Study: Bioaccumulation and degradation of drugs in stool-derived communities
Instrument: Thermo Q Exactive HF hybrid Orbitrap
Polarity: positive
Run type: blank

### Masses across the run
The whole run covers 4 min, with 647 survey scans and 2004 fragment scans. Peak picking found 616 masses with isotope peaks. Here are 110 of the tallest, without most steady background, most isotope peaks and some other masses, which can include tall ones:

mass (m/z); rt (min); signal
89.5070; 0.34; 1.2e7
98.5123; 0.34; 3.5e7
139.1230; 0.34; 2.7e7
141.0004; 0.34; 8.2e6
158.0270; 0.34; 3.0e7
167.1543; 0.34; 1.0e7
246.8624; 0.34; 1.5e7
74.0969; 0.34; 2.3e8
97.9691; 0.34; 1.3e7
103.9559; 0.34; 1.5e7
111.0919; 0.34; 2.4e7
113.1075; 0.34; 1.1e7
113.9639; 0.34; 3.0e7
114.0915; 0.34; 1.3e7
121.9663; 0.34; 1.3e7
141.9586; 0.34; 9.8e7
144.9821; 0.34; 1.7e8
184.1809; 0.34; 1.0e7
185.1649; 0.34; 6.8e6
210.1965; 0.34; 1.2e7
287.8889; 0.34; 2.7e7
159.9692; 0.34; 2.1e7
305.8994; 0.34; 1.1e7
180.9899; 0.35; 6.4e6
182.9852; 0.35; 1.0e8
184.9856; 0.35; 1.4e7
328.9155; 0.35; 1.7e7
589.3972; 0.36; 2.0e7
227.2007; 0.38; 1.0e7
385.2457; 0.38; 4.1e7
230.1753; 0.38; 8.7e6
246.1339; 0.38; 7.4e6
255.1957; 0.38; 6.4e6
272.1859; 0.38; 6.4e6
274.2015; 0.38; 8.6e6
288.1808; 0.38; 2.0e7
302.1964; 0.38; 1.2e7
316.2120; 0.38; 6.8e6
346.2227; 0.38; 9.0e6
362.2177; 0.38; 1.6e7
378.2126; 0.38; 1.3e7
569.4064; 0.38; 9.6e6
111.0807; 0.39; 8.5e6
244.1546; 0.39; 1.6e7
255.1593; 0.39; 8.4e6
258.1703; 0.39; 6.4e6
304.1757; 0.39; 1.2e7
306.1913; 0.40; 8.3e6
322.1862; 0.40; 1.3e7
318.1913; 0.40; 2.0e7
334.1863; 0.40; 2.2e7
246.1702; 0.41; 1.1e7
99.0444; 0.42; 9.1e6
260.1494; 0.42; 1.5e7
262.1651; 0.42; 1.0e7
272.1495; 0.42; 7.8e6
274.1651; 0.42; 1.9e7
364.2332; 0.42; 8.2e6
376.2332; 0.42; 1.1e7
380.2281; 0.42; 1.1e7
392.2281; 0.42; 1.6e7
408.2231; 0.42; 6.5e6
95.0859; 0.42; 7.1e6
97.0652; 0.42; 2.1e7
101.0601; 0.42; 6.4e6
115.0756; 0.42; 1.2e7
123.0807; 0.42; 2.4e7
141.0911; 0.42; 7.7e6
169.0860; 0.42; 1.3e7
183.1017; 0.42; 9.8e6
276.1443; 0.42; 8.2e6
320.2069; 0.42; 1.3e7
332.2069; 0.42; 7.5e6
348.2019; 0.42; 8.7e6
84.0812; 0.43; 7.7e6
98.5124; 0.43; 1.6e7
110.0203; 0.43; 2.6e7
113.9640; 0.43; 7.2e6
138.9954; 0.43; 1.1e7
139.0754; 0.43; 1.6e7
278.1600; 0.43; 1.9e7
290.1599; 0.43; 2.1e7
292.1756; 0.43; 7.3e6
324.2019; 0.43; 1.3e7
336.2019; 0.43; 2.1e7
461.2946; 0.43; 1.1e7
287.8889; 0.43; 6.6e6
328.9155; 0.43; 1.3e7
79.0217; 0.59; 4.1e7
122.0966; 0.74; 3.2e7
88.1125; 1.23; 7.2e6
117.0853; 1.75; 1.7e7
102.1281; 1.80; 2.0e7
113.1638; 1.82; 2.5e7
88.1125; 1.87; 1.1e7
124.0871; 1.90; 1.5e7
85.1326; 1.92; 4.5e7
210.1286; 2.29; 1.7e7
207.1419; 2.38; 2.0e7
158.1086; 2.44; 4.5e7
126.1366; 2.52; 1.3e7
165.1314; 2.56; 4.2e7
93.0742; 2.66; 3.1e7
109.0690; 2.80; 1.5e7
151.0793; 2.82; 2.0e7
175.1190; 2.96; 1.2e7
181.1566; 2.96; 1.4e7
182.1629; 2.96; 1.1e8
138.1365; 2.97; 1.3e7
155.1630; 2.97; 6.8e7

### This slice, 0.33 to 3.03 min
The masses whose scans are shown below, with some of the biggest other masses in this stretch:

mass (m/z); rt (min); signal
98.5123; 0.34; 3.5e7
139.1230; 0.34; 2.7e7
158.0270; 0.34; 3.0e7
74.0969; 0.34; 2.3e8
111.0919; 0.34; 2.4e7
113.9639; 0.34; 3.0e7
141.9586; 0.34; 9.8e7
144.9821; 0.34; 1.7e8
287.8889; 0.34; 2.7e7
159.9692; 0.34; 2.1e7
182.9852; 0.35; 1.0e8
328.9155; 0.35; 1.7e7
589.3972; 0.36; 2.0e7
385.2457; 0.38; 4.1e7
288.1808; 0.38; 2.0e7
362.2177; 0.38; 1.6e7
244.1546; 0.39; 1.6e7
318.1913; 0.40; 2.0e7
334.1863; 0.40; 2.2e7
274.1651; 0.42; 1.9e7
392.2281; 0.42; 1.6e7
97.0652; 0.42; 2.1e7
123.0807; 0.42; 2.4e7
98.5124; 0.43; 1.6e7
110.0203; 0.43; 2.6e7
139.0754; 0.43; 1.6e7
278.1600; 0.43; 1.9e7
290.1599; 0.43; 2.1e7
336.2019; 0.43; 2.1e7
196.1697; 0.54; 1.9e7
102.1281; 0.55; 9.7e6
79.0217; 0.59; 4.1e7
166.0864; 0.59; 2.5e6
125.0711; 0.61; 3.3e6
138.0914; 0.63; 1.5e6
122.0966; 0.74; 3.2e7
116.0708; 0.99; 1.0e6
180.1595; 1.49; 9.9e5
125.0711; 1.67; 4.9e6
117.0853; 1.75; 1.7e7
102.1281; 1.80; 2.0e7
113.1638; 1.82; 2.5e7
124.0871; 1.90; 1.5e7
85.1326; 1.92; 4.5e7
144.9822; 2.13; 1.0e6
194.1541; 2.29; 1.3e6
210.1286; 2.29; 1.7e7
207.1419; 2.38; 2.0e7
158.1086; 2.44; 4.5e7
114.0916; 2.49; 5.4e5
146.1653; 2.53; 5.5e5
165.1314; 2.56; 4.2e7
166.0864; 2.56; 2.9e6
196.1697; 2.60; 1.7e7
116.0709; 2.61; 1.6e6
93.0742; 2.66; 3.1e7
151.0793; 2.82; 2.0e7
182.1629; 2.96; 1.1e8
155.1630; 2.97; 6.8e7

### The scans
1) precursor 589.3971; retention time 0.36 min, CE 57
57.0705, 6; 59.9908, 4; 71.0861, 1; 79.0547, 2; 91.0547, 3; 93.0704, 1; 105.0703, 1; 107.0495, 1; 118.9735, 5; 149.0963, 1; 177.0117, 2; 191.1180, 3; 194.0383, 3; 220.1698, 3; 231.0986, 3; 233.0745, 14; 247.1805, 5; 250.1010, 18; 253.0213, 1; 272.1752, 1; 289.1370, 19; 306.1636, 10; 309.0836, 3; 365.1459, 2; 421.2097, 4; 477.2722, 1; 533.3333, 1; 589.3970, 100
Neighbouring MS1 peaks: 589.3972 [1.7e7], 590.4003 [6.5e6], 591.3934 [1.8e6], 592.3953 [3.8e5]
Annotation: Likely formula C33H56N4OS2 ([M+H]+, ion C33H57N4OS2+). Confidence 0.92. Likely class: Thioethers.
Possible structures for C33H56N4OS2 [M+H]+ (probability): CCCCCCCCSc1nc(Nc2cc(C(C)(C)C)c(O)c(C(C)(C)C)c2)nc(SCCCCCCCC)n1 (0.48) | not listed (0.52)
Annotated peaks: m/z 589.3970 C33H57N4OS2+ (precursor) | m/z 477.2722 C25H41N4OS2+ | m/z 421.2097 C21H33N4OS2+ | m/z 306.1636 C16H24N3OS+ | m/z 289.1370 C16H21N2OS+ | m/z 253.0213 C9H9N4OS2+ | m/z 250.1010 C12H16N3OS+ | m/z 247.1805 C15H23N2O+ | m/z 233.0745 C12H13N2OS+ | m/z 231.0986 C10H19N2S2+ | m/z 220.1698 C14H22NO+ | m/z 194.0383 C8H8N3OS+ | m/z 191.1180 C11H15N2O+ | m/z 177.0117 C8H5N2OS+ | m/z 149.0963 C10H13O+ | m/z 118.9735 C2H3N2S2+ | m/z 107.0495 C7H7O+ | m/z 105.0703 C8H9+ | m/z 93.0704 C7H9+ | m/z 91.0547 C7H7+ | m/z 79.0547 C6H7+ | m/z 71.0861 C5H11+ | m/z 59.9908 CH2NS+ | m/z 57.0705 C4H9+

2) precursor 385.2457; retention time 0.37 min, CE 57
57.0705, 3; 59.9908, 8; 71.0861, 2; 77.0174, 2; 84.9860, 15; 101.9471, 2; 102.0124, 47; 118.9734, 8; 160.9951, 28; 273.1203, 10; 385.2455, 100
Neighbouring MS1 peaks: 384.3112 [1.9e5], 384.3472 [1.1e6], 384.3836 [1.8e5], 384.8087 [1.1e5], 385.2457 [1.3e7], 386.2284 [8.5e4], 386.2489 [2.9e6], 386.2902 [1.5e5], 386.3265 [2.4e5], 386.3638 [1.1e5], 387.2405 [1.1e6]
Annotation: Likely formula C19H36N4S2 ([M+H]+, ion C19H37N4S2+). Confidence 0.99.
Possible structures for C19H36N4S2 [M+H]+ (probability): 4,6-bis(octylsulfanyl)-1,3,5-triazin-2-amine, CCCCCCCCSc1nc(N)nc(SCCCCCCCC)n1 (0.27) | 6-(dioctylamino)-1H-1,3,5-triazine-2,4-dithione, CCCCCCCCN(CCCCCCCC)c1nc(=S)[nH]c(=S)[nH]1 (0.15) | not listed (0.58)
Annotated peaks: m/z 385.2455 C19H37N4S2+ (precursor) | m/z 273.1203 C11H21N4S2+ | m/z 118.9734 C2H3N2S2+ | m/z 101.9471 C2NS2+ | m/z 84.9860 C2HN2S+ | m/z 71.0861 C5H11+ | m/z 59.9908 CH2NS+ | m/z 57.0705 C4H9+

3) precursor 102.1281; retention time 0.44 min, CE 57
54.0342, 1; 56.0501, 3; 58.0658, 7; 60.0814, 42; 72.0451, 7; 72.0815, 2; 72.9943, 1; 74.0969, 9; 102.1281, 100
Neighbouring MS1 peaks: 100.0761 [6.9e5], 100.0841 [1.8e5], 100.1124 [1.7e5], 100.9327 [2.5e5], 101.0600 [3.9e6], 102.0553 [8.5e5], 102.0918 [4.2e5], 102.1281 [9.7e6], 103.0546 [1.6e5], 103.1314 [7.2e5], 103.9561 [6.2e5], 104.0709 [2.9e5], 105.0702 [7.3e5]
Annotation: Composition C6H16N+; not identified further. Confidence 1.00. Likely class: Organonitrogen compounds.
Annotated peaks: m/z 102.1281 C6H16N+ (precursor) | m/z 74.0969 C4H12N+ | m/z 72.0815 C4H10N+ | m/z 60.0814 C3H10N+ | m/z 58.0658 C3H8N+

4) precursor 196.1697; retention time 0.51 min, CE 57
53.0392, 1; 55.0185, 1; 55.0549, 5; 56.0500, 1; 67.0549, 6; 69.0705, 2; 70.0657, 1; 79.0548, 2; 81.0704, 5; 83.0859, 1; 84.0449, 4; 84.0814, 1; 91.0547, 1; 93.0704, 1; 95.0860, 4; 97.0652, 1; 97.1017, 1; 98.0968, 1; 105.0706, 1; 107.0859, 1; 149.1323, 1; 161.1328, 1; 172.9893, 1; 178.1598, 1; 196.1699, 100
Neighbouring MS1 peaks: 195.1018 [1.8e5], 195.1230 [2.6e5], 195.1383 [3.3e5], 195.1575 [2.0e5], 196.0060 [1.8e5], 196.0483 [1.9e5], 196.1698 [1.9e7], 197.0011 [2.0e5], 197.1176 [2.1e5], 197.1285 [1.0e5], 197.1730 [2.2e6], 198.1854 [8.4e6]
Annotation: Likely formula C12H21NO ([M+H]+, ion C12H22NO+). Confidence 0.74.
Possible structures for C12H21NO [M+H]+ (probability): 5-[(E)-oct-1-enyl]pyrrolidin-2-one, CCCCCCC=CC1CCC(=O)N1 (0.16) | not listed (0.84)
Annotated peaks: m/z 196.1699 C12H22NO+ (precursor) | m/z 178.1598 C12H20N+ | m/z 161.1328 C12H17+ | m/z 149.1323 C11H17+ | m/z 107.0859 C8H11+ | m/z 105.0706 C8H9+ | m/z 98.0968 C6H12N+ | m/z 97.1017 C7H13+ | m/z 97.0652 C6H9O+ | m/z 95.0860 C7H11+ | m/z 93.0704 C7H9+ | m/z 91.0547 C7H7+ | m/z 84.0814 C5H10N+ | m/z 84.0449 C4H6NO+ | m/z 83.0859 C6H11+ | m/z 81.0704 C6H9+ | m/z 79.0548 C6H7+ | m/z 70.0657 C4H8N+ | m/z 69.0705 C5H9+ | m/z 67.0549 C5H7+ | m/z 56.0500 C3H6N+ | m/z 55.0549 C4H7+ | m/z 55.0185 C3H3O+ | m/z 53.0392 C4H5+

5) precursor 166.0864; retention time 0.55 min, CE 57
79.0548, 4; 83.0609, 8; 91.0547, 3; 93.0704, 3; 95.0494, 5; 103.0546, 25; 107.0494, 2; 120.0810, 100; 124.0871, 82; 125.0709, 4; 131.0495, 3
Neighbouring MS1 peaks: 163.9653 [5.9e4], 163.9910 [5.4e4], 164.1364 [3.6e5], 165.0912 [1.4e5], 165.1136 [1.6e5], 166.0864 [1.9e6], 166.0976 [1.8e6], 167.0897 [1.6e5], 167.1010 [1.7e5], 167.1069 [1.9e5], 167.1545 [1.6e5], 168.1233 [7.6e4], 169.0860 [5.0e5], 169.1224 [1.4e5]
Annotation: C9H11NO2, seen as [M+H]+; assigned to Phenylalanine, NC(Cc1ccccc1)C(=O)O. Confidence 0.92. Likely class: Carboxylic acids and derivatives.
Possible structures for C9H11NO2 [M+H]+ (probability): Phenylalanine, NC(Cc1ccccc1)C(=O)O (0.92) | not listed (0.08)
Annotated peaks: m/z 120.0810 C8H10N+ phenylalanine immonium | m/z 103.0546 C8H7+ | m/z 95.0494 C6H7O+

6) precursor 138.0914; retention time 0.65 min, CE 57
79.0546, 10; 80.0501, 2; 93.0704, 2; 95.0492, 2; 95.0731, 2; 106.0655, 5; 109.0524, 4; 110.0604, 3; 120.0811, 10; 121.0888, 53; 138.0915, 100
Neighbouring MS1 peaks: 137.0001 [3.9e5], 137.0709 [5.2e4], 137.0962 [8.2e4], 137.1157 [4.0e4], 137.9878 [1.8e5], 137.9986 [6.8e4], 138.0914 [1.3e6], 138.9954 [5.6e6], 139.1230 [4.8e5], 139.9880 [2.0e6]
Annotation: Composition C8H12NO+; not identified further. Confidence 1.00.
Annotated peaks: m/z 138.0915 C8H12NO+ (precursor) | m/z 121.0888 C8H11N+• | m/z 120.0811 C8H10N+ | m/z 110.0604 C6H8NO+ | m/z 106.0655 C7H8N+ | m/z 93.0704 C7H9+ | m/z 79.0546 C6H7+

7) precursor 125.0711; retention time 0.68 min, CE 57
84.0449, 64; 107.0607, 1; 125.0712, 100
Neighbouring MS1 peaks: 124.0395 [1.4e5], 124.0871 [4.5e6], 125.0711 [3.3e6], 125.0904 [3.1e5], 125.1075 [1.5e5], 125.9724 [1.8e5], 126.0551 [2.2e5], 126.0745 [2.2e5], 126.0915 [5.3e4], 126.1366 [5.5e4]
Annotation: Composition C6H9N2O+; not identified further. Confidence 1.00. Likely class: Diazines.
Annotated peaks: m/z 125.0712 C6H9N2O+ (precursor) | m/z 84.0449 C4H6NO+

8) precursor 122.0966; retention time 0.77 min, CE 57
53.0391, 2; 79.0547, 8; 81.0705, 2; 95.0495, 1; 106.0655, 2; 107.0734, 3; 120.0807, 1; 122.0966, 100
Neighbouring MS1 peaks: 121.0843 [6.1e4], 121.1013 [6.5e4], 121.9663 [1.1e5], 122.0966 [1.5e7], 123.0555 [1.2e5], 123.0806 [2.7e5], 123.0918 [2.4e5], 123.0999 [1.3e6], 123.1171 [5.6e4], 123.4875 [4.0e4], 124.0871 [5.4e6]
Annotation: Likely formula C8H11N ([M+H]+, ion C8H12N+). Confidence 0.98. Likely class: Pyridines and derivatives.
Possible structures for C8H11N [M+H]+ (probability): 2,4,6-Trimethylpyridine, Cc1cc(C)nc(C)c1 (0.48) | 2,3,6-trimethylpyridine, Cc1ccc(C)c(C)n1 (0.06) | not listed (0.46)
Annotated peaks: m/z 122.0966 C8H12N+ (precursor) | m/z 107.0734 C7H9N+• | m/z 106.0655 C7H8N+ | m/z 81.0705 C6H9+ | m/z 79.0547 C6H7+ | m/z 53.0391 C4H5+

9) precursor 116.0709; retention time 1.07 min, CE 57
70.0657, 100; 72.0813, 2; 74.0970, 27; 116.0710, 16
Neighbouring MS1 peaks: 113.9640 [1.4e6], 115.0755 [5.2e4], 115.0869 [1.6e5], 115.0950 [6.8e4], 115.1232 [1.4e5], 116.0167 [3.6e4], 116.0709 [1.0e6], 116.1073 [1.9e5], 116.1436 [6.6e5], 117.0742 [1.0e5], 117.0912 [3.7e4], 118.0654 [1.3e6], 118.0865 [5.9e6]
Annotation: [M+H]+ of C5H9NO2, probably Proline, O=C(O)C1CCCN1. Confidence 0.79. Likely class: Carboxylic acids and derivatives.
Possible structures for C5H9NO2 [M+H]+ (probability): Proline, O=C(O)C1CCCN1 (0.79) | 2-(prop-1-enylamino)acetic acid, CC=CNCC(=O)O (0.03) | not listed (0.18)
Annotated peaks: m/z 116.0710 C5H10NO2+ (precursor) | m/z 70.0657 C4H8N+ pyrrolinium (proline/pyrrolidine immonium)

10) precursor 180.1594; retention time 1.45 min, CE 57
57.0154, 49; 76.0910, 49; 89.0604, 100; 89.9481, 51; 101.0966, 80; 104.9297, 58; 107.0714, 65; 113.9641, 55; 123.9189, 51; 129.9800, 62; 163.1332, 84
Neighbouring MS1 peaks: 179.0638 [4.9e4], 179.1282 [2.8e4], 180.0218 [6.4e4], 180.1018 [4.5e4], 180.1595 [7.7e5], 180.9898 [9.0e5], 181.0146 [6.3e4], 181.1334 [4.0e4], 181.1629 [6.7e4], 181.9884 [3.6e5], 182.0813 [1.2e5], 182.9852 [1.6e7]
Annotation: Ion formula probably C8H22NO3+.

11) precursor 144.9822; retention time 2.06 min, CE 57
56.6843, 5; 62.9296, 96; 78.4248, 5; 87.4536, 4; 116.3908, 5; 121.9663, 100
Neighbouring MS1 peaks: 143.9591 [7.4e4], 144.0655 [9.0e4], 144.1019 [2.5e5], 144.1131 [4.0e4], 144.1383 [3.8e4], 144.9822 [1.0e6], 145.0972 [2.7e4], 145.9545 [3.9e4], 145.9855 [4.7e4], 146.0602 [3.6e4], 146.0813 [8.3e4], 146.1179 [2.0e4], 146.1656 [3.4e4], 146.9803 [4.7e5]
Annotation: Likely inorganic or metal-containing ion. Confidence 0.80.

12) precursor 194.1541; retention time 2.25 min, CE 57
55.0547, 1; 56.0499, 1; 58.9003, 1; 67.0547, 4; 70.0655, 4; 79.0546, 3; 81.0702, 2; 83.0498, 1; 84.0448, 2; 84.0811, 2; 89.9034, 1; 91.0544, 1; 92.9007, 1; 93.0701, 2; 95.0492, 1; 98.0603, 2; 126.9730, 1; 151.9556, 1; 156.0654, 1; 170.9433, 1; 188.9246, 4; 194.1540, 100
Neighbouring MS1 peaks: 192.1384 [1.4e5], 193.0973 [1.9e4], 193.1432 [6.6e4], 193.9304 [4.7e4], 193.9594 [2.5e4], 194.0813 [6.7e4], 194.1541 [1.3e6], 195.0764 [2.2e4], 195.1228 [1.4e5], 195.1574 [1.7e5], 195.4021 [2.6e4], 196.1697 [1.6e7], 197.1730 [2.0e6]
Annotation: Likely formula C12H19NO ([M+H]+, ion C12H20NO+). Confidence 0.81.
Possible structures for C12H19NO [M+H]+ (probability): 1-azatricyclo[7.3.1.05,13]tridecan-2-one, O=C1CCC2CCCC3CCCN1C32 (0.15) | 4-methyl-9-azatricyclo[7.3.0.03,5]dodecan-8-one, CC1C2CCC(=O)N3CCCC3CC12 (0.06) | C=CCC1CCCC(=O)N2CCCC12 (0.05) | not listed (0.74)
Annotated peaks: m/z 194.1540 C12H20NO+ (precursor) | m/z 98.0603 C5H8NO+ | m/z 95.0492 C6H7O+ | m/z 93.0701 C7H9+ | m/z 91.0544 C7H7+ | m/z 84.0811 C5H10N+ | m/z 84.0448 C4H6NO+ | m/z 83.0498 C5H7O+ | m/z 81.0702 C6H9+ | m/z 79.0546 C6H7+ | m/z 70.0655 C4H8N+ | m/z 67.0547 C5H7+ | m/z 56.0499 C3H6N+ | m/z 55.0547 C4H7+

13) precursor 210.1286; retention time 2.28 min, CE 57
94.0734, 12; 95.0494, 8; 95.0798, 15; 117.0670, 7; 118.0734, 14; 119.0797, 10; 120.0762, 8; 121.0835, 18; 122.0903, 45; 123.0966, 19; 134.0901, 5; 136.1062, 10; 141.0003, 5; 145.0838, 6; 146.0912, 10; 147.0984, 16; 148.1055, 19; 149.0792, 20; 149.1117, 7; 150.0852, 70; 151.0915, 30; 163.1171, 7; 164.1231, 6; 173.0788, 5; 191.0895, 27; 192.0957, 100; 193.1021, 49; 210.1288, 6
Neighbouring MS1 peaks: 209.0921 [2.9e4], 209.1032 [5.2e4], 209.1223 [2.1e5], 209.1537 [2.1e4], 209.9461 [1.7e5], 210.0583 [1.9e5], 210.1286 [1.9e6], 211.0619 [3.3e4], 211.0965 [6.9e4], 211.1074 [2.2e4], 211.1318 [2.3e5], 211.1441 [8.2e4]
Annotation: Precursor loses NH3 to 193.1021.

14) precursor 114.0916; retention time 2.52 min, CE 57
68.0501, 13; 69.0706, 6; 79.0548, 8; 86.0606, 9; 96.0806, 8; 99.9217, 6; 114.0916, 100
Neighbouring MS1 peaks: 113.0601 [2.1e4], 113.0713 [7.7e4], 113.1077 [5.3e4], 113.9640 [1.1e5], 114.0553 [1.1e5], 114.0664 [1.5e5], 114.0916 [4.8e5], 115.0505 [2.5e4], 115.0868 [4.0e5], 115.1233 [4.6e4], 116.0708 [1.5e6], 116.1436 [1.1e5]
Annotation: Composition C6H12NO+; not identified further. Confidence 1.00.
Annotated peaks: m/z 114.0916 C6H12NO+ (precursor) | m/z 96.0806 C6H10N+ | m/z 86.0606 C4H8NO+ | m/z 79.0548 C6H7+ | m/z 69.0706 C5H9+ | m/z 68.0501 C4H6N+

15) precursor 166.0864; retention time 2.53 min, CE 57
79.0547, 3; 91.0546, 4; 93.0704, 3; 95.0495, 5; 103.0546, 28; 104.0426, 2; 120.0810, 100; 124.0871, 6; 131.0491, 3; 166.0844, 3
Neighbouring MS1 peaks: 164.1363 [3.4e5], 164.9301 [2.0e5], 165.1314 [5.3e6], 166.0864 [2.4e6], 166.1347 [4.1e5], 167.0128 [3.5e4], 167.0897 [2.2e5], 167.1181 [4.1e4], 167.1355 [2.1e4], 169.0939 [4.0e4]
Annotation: Level 2: Phenylalanine | C9H11NO2 | [M+H]+ | NC(Cc1ccccc1)C(=O)O. Class: Carboxylic acids and derivatives.
Annotated peaks: m/z 120.0810 C8H10N+ | m/z 103.0546 C8H7+ | m/z 95.0495 C6H7O+ | m/z 93.0704 C7H9+ | m/z 91.0546 C7H7+ | m/z 79.0547 C6H7+

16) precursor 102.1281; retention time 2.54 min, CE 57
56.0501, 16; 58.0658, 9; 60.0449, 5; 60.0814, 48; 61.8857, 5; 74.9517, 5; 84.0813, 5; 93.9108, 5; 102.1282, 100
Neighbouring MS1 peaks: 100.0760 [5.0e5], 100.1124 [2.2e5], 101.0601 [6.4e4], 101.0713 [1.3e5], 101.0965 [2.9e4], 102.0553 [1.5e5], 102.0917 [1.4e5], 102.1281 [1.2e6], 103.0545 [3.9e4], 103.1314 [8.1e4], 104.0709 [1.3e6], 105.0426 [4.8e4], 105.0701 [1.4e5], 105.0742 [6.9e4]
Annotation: Composition C6H16N+; not identified further. Confidence 0.99. Likely class: Organonitrogen compounds.
Annotated peaks: m/z 102.1282 C6H16N+ (precursor) | m/z 60.0814 C3H10N+ | m/z 58.0658 C3H8N+

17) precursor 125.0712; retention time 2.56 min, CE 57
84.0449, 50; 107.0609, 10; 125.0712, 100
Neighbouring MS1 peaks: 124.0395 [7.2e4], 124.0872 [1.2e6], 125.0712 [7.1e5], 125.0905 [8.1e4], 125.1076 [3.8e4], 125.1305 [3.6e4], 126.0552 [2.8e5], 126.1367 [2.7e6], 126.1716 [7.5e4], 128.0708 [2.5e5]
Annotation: Composition C6H9N2O+; not identified further. Confidence 0.98.
Annotated peaks: m/z 125.0712 C6H9N2O+ (precursor) | m/z 107.0609 C6H7N2+ | m/z 84.0449 C4H6NO+

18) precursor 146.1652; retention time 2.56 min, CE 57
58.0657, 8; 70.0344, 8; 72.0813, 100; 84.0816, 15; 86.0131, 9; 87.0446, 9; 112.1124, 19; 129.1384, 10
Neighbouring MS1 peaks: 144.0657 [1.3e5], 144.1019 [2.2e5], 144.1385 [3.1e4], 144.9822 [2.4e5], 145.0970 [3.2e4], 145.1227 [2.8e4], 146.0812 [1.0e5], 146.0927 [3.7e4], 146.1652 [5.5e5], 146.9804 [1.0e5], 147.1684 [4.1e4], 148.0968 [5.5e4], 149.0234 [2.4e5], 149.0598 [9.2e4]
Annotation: spermidine, C7H19N3, [M+H]+, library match (level 2). SMILES NCCCCNCCCN. Class: Organonitrogen compounds.
Annotated peaks: m/z 129.1384 C7H17N2+ | m/z 72.0813 C4H10N+ | m/z 58.0657 C3H8N+

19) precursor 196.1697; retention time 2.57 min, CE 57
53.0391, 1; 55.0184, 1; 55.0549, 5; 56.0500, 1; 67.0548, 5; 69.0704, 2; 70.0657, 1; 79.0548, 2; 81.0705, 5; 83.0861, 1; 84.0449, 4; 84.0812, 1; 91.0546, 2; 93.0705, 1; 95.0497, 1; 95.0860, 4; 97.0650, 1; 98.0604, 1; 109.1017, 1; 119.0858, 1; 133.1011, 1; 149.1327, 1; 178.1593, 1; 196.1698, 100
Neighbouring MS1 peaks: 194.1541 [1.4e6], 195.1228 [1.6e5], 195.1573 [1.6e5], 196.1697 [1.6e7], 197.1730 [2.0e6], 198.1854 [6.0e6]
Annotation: Likely formula C12H21NO ([M+H]+, ion C12H22NO+). Confidence 0.74.
Possible structures for C12H21NO [M+H]+ (probability): 5-[(E)-oct-1-enyl]pyrrolidin-2-one, CCCCCCC=CC1CCC(=O)N1 (0.16) | not listed (0.84)
Annotated peaks: m/z 196.1698 C12H22NO+ (precursor) | m/z 178.1593 C12H20N+ | m/z 149.1327 C11H17+ | m/z 133.1011 C10H13+ | m/z 119.0858 C9H11+ | m/z 109.1017 C8H13+ | m/z 98.0604 C5H8NO+ | m/z 97.0650 C6H9O+ | m/z 95.0860 C7H11+ | m/z 95.0497 C6H7O+ | m/z 93.0705 C7H9+ | m/z 91.0546 C7H7+ | m/z 84.0812 C5H10N+ | m/z 84.0449 C4H6NO+ | m/z 83.0861 C6H11+ | m/z 81.0705 C6H9+ | m/z 79.0548 C6H7+ | m/z 70.0657 C4H8N+ | m/z 69.0704 C5H9+ | m/z 67.0548 C5H7+ | m/z 56.0500 C3H6N+ | m/z 55.0549 C4H7+ | m/z 55.0184 C3H3O+ | m/z 53.0391 C4H5+

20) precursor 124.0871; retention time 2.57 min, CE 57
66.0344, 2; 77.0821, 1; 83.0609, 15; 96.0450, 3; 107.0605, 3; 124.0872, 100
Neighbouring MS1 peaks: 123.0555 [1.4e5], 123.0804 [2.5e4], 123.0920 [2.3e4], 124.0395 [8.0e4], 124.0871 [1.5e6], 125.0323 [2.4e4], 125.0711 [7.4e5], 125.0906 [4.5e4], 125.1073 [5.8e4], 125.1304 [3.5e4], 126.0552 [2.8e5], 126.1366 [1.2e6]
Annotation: Composition C6H10N3+; not identified further. Confidence 1.00.
Annotated peaks: m/z 124.0872 C6H10N3+ (precursor) | m/z 107.0605 C6H7N2+ | m/z 83.0609 C4H7N2+ | m/z 66.0344 C4H4N+

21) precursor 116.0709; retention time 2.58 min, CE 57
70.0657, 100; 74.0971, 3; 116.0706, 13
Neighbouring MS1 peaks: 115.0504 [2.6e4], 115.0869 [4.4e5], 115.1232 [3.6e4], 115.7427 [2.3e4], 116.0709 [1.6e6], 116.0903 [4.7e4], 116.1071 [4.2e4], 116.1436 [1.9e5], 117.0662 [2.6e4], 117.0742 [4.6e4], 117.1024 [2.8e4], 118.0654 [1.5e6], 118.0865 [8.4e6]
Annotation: Composition C5H10NO2+; not identified further. Confidence 0.92. Likely class: Carboxylic acids and derivatives.
Possible structures for C5H9NO2 [M+H]+ (probability): Proline, O=C(O)C1CCCN1 (0.36) | not listed (0.64)
Annotated peaks: m/z 116.0706 C5H10NO2+ (precursor) | m/z 70.0657 C4H8N+

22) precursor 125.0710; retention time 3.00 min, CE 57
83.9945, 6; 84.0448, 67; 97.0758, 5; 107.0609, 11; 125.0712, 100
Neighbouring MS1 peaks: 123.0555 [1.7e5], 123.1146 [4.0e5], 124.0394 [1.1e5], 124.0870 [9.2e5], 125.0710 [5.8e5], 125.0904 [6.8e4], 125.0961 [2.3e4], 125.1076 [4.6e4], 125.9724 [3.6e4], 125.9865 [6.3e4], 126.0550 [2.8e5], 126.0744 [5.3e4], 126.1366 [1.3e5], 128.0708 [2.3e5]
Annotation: Composition C6H9N2O+; not identified further. Confidence 1.00. Likely class: Diazines.
Annotated peaks: m/z 125.0712 C6H9N2O+ (precursor) | m/z 107.0609 C6H7N2+ | m/z 97.0758 C5H9N2+ | m/z 84.0448 C4H6NO+

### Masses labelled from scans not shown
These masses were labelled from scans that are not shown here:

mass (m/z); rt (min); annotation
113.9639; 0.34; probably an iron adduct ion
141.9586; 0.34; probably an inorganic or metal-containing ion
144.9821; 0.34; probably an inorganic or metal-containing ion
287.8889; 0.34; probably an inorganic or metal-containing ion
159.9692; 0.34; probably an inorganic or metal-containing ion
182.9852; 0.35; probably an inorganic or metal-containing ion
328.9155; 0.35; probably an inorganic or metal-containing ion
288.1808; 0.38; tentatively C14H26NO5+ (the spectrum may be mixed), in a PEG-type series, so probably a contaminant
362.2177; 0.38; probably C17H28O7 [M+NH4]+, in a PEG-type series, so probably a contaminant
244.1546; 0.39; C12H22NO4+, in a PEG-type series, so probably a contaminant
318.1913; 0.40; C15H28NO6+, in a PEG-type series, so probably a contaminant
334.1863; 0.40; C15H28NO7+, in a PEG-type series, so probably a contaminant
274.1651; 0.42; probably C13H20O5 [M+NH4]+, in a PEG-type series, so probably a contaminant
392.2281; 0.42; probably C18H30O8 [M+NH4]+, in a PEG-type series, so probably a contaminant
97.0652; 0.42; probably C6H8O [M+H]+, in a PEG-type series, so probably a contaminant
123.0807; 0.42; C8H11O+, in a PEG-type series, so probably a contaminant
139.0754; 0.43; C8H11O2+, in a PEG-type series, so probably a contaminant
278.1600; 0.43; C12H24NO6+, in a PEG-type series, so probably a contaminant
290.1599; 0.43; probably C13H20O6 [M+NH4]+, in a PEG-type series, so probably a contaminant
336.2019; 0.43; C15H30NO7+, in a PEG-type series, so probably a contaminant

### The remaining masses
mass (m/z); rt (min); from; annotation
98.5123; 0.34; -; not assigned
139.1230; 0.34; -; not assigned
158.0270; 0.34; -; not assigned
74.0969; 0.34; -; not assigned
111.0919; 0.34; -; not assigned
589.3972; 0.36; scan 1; probably C33H56N4OS2 [M+H]+
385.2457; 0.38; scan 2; probably C19H36N4S2 [M+H]+
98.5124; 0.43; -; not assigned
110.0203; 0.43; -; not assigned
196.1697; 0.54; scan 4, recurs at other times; probably C12H21NO [M+H]+ (perhaps background, or a peak's tail)
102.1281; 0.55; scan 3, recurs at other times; C6H16N+ (perhaps background, or a peak's tail)
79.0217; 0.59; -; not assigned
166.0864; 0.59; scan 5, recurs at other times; Phenylalanine, C9H11NO2 [M+H]+ (perhaps background, or a peak's tail)
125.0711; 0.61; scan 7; C6H9N2O+
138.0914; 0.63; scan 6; C8H12NO+
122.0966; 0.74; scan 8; probably C8H11N [M+H]+
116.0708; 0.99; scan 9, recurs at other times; likely Proline, C5H9NO2 [M+H]+ (perhaps background, or a peak's tail)
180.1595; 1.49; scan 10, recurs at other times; tentatively C8H22NO3+ (perhaps background, or a peak's tail)
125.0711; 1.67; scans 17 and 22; C6H9N2O+
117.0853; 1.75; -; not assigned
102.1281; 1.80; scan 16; C6H16N+
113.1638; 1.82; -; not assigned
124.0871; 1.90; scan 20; C6H10N3+
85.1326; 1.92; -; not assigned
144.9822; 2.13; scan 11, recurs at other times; probably an inorganic or metal-containing ion (perhaps background, or a peak's tail)
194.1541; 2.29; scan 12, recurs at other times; probably C12H19NO [M+H]+ (perhaps background, or a peak's tail)
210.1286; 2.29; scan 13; not assigned
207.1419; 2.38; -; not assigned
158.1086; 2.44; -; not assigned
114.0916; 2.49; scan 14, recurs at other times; C6H12NO+ (perhaps background, or a peak's tail)
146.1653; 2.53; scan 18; putatively spermidine, C7H19N3 [M+H]+
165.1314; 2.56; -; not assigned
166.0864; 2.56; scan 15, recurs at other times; putatively Phenylalanine, C9H11NO2 [M+H]+ (perhaps background, or a peak's tail)
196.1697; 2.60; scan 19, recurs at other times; probably C12H21NO [M+H]+ (perhaps background, or a peak's tail)
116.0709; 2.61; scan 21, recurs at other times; C5H10NO2+ (perhaps background, or a peak's tail)
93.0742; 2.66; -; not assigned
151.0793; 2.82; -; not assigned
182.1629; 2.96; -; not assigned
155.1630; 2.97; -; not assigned